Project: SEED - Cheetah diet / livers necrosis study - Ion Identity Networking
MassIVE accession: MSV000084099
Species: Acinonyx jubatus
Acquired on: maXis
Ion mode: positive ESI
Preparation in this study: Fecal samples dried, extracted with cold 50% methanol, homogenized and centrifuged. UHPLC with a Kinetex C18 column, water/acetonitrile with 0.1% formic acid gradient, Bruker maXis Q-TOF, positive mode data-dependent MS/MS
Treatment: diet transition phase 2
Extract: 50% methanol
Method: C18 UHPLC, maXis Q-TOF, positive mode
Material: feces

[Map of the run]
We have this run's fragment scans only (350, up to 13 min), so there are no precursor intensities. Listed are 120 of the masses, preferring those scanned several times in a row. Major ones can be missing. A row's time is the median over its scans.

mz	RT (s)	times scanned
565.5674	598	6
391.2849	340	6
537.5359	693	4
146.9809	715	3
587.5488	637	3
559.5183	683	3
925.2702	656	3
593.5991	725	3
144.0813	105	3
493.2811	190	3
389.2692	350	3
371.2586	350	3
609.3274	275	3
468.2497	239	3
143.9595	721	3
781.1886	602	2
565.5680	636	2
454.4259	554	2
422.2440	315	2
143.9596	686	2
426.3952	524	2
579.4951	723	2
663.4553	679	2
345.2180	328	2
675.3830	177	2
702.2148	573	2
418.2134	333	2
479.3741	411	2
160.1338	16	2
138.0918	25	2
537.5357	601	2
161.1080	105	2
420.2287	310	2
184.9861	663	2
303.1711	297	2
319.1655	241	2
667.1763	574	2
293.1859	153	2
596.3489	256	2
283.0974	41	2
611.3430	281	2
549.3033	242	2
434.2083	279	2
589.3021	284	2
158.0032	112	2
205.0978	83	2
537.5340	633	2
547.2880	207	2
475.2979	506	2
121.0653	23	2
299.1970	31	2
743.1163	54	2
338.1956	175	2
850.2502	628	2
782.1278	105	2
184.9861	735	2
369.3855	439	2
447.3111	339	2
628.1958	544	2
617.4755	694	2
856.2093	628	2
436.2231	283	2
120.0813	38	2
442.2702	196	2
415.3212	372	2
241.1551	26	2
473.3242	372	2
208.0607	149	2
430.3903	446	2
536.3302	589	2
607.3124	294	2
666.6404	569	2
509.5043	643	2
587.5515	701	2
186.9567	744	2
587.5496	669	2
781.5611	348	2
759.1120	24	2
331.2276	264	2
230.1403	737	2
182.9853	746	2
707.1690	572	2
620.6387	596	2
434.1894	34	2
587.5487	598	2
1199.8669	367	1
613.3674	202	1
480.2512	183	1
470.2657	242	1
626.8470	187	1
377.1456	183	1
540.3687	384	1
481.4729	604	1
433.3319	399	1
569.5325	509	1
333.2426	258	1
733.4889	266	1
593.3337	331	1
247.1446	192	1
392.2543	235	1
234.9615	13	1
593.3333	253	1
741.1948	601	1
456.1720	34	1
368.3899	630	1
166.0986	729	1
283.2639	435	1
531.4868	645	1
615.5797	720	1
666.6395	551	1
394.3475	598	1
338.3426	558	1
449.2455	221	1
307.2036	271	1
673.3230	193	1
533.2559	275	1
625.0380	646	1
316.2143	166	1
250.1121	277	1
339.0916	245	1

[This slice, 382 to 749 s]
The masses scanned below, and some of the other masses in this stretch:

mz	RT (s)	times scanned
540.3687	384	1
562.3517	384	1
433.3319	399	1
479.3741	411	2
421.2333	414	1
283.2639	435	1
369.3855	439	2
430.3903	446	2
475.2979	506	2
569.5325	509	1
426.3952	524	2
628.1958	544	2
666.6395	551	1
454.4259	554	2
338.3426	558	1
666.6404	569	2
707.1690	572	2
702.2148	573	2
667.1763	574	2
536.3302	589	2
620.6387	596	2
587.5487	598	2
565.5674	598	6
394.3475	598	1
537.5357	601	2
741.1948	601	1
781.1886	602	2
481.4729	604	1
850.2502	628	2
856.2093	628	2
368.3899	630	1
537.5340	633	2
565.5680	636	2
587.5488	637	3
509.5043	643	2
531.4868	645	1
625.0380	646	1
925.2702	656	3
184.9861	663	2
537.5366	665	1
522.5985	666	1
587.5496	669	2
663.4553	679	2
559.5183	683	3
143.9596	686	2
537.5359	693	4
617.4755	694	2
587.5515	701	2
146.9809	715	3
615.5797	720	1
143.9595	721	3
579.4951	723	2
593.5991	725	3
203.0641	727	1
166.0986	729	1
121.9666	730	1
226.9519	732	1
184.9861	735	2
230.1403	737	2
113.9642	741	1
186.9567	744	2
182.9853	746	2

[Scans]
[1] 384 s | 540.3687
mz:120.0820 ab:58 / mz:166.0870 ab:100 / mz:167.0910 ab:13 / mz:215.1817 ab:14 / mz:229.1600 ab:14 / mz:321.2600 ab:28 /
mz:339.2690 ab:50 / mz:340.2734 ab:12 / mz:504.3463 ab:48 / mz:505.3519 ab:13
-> Putatively Phe-DCA (C33H49NO5, [M+H]+): CC(CCC(=O)NC(Cc1ccccc1)C(=O)O)C1CCC2C3CCC4CC(O)CCC4(C)C3CC(O)C12C The isomer Phenylalanine conjugated chenodeoxycholic acid (CC(CCC(=O)NC(Cc1ccccc1)C(=O)O)C1CCC2C3C(O)CC4CC(O)CCC4(C)C3CCC12C) fits about as well.
Peak assignments: 120.0820 C8H10N+; 166.0870 C9H12NO2+; 229.1600 C16H21O+; 321.2600 C24H33+; 339.2690 C24H35O+

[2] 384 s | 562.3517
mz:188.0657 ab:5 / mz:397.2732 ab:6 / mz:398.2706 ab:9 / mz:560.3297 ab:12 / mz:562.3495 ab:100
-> Appears at about the same time as scan 1, and the two masses fit one molecule, C33H49NO5, as [M+H]+ there and [M+Na]+ here. The ion is then C33H49NNaO5+.
Peak assignments: 398.2706 C25H36NO3+; 562.3495 C33H49NNaO5+ (precursor)

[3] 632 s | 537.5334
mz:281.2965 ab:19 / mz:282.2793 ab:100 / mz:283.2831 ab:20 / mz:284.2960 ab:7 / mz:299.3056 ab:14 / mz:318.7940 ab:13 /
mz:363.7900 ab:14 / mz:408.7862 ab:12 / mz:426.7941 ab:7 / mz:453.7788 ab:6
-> [M+H]+ of C34H68N2O2; a weak lead is N-[2-(hexadecanoylamino)ethyl]hexadecanamide, CCCCCCCCCCCCCCCC(=O)NCCNC(=O)CCCCCCCCCCCCCCC or something close to it. (p = 0.64). Likely class: Fatty Acyls.
Peak assignments: 281.2965 C18H37N2+; 282.2793 C18H36NO+; 284.2960 C18H38NO+; 299.3056 C18H39N2O+

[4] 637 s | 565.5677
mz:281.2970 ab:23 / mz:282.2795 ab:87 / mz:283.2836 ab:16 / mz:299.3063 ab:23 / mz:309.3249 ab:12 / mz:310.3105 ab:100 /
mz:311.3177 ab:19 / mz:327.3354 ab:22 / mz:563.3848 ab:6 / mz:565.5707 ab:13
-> [M+H]+ of C36H72N2O2; probably N-[2-(hexadecanoylamino)ethyl]octadecanamide, CCCCCCCCCCCCCCCCCC(=O)NCCNC(=O)CCCCCCCCCCCCCCC or a near isomer. (p = 0.73). Likely class: Fatty Acyls.
Peak assignments: 281.2970 C18H37N2+; 282.2795 C18H36NO+; 299.3063 C18H39N2O+; 310.3105 C20H40NO+; 565.5707 C36H73N2O2+ (precursor)

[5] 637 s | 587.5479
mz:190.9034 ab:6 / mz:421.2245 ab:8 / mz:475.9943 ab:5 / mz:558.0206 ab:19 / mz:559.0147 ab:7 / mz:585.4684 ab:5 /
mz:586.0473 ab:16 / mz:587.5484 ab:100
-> Appears at about the same time as scan 4, and together they fit one molecule, C36H72N2O2, as [M+H]+ there and [M+Na]+ here. That would make the ion C36H72N2NaO2+.

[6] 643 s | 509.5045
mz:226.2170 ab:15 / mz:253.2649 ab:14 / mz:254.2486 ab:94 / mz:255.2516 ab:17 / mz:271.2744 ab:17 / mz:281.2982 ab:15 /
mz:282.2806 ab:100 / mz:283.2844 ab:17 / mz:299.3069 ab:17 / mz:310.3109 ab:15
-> [M+H]+ of C32H64N2O2; a weak lead is N-[2-(tetradecanoylamino)ethyl]hexadecanamide, CCCCCCCCCCCCCCCC(=O)NCCNC(=O)CCCCCCCCCCCCC or something close to it. (p = 0.50). Likely class: Fatty Acyls.
Peak assignments: 226.2170 C14H28NO+; 253.2649 C16H33N2+; 254.2486 C16H32NO+; 271.2744 C16H35N2O+; 282.2806 C18H36NO+; 299.3069 C18H39N2O+; 310.3109 C20H40NO+

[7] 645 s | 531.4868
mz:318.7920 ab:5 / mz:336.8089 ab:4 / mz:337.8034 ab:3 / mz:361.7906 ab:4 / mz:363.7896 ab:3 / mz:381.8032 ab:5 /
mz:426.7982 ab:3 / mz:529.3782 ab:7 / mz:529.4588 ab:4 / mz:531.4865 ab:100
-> Elutes with scan 6, and the two masses fit one molecule, C32H64N2O2, as [M+H]+ there and [M+Na]+ here. So this ion is probably C32H64N2NaO2+.

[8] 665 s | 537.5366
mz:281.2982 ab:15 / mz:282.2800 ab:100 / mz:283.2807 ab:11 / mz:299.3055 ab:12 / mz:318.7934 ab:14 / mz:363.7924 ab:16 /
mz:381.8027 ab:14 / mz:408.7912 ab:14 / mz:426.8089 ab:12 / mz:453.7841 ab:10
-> [M+H]+ of C34H68N2O2; a weak lead is N-[2-(hexadecanoylamino)ethyl]hexadecanamide, CCCCCCCCCCCCCCCC(=O)NCCNC(=O)CCCCCCCCCCCCCCC or something close to it. (p = 0.63).
Peak assignments: 282.2800 C18H36NO+; 299.3055 C18H39N2O+

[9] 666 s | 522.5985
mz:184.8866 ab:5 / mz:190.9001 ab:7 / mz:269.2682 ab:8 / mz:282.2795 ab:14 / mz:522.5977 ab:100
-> Ion formula C36H76N+; adduct and structure open. A better scan would help confirm this.

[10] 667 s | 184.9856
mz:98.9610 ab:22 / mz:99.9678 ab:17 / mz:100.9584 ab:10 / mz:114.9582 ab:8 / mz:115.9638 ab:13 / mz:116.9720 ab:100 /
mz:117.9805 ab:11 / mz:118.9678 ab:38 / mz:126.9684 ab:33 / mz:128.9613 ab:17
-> Likely inorganic or metal-containing ion. (p = 0.80)

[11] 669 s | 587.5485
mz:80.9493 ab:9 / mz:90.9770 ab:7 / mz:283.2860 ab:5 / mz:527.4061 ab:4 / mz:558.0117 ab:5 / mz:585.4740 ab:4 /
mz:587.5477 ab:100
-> Likely inorganic or metal-containing ion. A better scan would help confirm this. (p = 0.78)

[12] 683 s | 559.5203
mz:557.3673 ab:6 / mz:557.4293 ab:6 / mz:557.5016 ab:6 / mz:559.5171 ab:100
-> Likely inorganic or metal-containing ion. A better scan would help confirm this. (p = 0.78)

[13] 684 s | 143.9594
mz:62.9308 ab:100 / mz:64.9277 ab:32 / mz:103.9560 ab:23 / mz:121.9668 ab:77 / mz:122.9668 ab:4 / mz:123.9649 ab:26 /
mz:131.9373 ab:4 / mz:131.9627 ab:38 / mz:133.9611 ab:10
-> Likely inorganic or metal-containing ion. (p = 0.80)

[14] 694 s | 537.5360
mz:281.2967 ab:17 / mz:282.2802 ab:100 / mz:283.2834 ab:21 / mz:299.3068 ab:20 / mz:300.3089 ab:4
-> [M+H]+ of C34H68N2O2; a weak lead is N-[2-(hexadecanoylamino)ethyl]hexadecanamide, CCCCCCCCCCCCCCCC(=O)NCCNC(=O)CCCCCCCCCCCCCCC or something close to it. (p = 0.68). Likely class: Fatty Acyls.
Peak assignments: 281.2967 C18H37N2+; 282.2802 C18H36NO+; 299.3068 C18H39N2O+

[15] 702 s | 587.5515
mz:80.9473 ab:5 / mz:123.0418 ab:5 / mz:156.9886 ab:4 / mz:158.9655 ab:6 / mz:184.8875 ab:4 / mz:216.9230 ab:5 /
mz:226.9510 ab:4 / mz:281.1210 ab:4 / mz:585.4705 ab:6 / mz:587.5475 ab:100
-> Likely inorganic or metal-containing ion. A better scan would help confirm this. (p = 0.78)

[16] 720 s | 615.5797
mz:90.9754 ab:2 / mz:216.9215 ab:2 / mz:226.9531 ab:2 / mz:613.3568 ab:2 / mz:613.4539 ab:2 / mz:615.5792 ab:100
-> Ion formula C38H76N2NaO2+; adduct and structure open. This ion alone may not settle the call.

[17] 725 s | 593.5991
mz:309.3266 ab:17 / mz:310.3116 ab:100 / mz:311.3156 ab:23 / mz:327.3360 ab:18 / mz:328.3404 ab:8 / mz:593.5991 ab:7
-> Best ion formula, uncertain: C38H77N2O2+. The call may need more than this one scan. (p = 0.75).
Peak assignments: 309.3266 C20H41N2+; 310.3116 C20H40NO+; 593.5991 C38H77N2O2+ (precursor)
Chance of each structure for C38H76N2O2 [M+H]+: CCCCCCCCCCCCCCCCCC(=O)NCCNC(=O)CCCCCCCCCCCCCCCCC, p=45%; N-(2-aminoethyl)-N-octadecanoyloctadecanamide, CCCCCCCCCCCCCCCCCC(=O)N(CCN)C(=O)CCCCCCCCCCCCCCCCC, p=3%; other, p=52%

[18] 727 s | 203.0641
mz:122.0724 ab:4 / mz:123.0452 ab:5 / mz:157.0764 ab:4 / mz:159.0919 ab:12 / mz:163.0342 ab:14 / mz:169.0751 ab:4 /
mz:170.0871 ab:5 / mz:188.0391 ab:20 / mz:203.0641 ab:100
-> Ion formula C11H11N2S+; adduct and structure open. A better scan would help confirm this.

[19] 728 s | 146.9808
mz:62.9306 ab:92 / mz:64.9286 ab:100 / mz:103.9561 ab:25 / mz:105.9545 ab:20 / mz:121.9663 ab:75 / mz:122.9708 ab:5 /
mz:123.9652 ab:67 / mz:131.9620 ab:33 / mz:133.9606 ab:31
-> Likely inorganic or metal-containing ion. (p = 0.80)

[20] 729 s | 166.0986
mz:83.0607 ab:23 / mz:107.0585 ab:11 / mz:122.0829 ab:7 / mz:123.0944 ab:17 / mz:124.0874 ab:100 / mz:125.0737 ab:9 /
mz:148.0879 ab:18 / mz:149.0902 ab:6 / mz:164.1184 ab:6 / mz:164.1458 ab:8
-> Likely formula C8H11N3O ([M+H]+, ion C8H12N3O+). A better scan would help confirm this. (p = 0.83).
Peak assignments: 83.0607 C4H7N2+ (loss of C4H5NO); 124.0874 C6H10N3+ (loss of C2H2O); 148.0879 C8H10N3+ (loss of H2O)

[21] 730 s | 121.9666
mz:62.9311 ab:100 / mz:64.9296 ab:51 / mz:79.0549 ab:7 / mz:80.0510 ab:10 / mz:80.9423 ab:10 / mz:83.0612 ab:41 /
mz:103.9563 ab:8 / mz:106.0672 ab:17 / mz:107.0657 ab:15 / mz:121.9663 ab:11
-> Likely inorganic or metal-containing ion. (p = 0.80)

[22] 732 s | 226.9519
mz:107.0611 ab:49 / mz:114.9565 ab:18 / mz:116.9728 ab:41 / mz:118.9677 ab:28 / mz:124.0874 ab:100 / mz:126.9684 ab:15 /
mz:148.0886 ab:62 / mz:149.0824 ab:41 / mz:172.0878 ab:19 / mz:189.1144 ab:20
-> Likely salt cluster ion. A better scan would help confirm this. (p = 0.78)

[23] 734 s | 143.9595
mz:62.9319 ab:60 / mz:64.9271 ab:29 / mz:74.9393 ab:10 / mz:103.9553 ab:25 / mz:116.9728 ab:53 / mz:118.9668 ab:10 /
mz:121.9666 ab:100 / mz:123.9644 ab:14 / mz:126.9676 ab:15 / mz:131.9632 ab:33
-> Likely inorganic or metal-containing ion. (p = 0.80)

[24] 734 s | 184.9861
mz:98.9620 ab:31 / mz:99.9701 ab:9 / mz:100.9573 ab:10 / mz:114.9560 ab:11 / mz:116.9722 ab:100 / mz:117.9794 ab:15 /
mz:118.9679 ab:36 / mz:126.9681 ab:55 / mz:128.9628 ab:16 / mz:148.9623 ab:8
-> Likely inorganic or metal-containing ion. (p = 0.80)

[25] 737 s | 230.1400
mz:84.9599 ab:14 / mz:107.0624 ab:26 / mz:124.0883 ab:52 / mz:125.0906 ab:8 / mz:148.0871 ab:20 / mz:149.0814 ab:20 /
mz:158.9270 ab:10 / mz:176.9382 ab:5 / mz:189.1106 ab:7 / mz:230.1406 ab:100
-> Best ion formula, uncertain: C12H16N5+. A better scan would help confirm this.

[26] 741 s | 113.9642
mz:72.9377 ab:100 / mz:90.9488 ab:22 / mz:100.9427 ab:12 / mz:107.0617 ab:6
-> Probably not a sample metabolite as such: iron adduct ion, FeC2H4NO+. (p = 0.95)

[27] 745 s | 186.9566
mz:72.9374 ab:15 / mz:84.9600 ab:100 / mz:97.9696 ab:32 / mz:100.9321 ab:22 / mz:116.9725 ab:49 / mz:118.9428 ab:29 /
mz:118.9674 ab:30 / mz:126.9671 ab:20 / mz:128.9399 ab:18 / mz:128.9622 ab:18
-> Likely inorganic or metal-containing ion. (p = 0.80)

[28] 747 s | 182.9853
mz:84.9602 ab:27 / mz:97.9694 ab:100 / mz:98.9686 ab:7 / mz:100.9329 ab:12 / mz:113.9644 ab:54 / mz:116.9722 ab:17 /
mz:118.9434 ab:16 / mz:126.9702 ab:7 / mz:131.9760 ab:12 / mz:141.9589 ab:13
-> Likely inorganic or metal-containing ion. (p = 0.80)

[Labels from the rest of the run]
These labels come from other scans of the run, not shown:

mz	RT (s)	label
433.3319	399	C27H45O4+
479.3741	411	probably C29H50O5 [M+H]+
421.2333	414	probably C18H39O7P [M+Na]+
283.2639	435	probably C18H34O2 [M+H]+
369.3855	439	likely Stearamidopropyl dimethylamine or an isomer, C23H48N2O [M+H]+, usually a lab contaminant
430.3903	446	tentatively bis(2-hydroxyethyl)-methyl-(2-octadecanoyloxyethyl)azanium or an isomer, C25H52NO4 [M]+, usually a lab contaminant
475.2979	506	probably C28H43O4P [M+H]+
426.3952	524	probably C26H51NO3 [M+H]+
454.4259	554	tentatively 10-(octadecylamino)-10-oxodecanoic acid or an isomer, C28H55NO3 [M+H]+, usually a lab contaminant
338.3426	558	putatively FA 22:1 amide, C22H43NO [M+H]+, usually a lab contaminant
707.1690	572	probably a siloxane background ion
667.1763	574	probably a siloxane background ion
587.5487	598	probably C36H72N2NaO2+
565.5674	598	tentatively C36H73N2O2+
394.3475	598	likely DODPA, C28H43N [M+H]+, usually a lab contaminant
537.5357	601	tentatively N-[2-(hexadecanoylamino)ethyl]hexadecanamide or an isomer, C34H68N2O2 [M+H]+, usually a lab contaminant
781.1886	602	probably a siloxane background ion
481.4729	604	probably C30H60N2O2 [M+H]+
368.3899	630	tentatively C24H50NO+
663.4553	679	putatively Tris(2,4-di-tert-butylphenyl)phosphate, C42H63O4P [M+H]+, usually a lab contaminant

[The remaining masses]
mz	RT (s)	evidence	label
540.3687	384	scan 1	putatively Phe-DCA or an isomer, C33H49NO5 [M+H]+
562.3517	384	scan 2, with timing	probably [M+Na]+ of the molecule that gives 540.3687 (putatively Phe-DCA or an isomer)
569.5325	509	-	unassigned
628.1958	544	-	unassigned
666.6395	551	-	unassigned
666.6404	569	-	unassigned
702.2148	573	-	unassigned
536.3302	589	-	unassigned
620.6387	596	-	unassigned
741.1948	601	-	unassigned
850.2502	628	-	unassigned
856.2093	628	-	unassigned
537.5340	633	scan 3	tentatively N-[2-(hexadecanoylamino)ethyl]hexadecanamide or an isomer, C34H68N2O2 [M+H]+, usually a lab contaminant
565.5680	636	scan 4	likely N-[2-(hexadecanoylamino)ethyl]octadecanamide or an isomer, C36H72N2O2 [M+H]+, usually a lab contaminant
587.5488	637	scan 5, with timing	probably [M+Na]+ of the molecule that gives 565.5680 (likely N-[2-(hexadecanoylamino)ethyl]octadecanamide or an isomer), usually a lab contaminant
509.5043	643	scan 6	tentatively N-[2-(tetradecanoylamino)ethyl]hexadecanamide or an isomer, C32H64N2O2 [M+H]+, usually a lab contaminant
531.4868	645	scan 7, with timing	probably [M+Na]+ of the molecule that gives 509.5043 (C32H64N2O2), usually a lab contaminant
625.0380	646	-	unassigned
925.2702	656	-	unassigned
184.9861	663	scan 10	probably an inorganic or metal-containing ion
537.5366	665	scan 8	tentatively N-[2-(hexadecanoylamino)ethyl]hexadecanamide or an isomer, C34H68N2O2 [M+H]+, usually a lab contaminant
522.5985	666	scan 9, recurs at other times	probably C36H76N+ (perhaps background, or a peak's tail)
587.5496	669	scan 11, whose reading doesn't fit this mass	unassigned
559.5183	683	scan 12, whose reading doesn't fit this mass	unassigned
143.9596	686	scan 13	probably an inorganic or metal-containing ion
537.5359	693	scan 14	tentatively N-[2-(hexadecanoylamino)ethyl]hexadecanamide or an isomer, C34H68N2O2 [M+H]+, usually a lab contaminant
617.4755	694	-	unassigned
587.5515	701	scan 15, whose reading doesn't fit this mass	unassigned
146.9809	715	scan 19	probably an inorganic or metal-containing ion
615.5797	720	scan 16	probably C38H76N2NaO2+
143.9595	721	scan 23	probably an inorganic or metal-containing ion
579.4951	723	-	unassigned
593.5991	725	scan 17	tentatively C38H77N2O2+
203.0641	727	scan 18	probably C11H11N2S+
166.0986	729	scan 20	probably C8H11N3O [M+H]+
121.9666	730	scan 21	probably an inorganic or metal-containing ion
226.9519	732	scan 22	probably a salt cluster ion
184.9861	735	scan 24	probably an inorganic or metal-containing ion
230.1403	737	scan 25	tentatively C12H16N5+
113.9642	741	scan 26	probably an iron adduct ion
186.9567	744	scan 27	probably an inorganic or metal-containing ion
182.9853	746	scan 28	probably an inorganic or metal-containing ion

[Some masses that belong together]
- At 384 s, 2 masses probably come from one molecule, putatively Phe-DCA or an isomer (C33H49NO5): 540.3687 [M+H]+ and 562.3517 [M+Na]+.
- At 636 s, 2 masses probably come from one molecule, likely N-[2-(hexadecanoylamino)ethyl]octadecanamide or an isomer (C36H72N2O2), usually a lab contaminant: 565.5680 [M+H]+ and 587.5488 [M+Na]+.
- At 643 s, 2 masses probably come from one molecule, tentatively N-[2-(tetradecanoylamino)ethyl]hexadecanamide or an isomer (C32H64N2O2), usually a lab contaminant: 509.5043 [M+H]+ and 531.4868 [M+Na]+.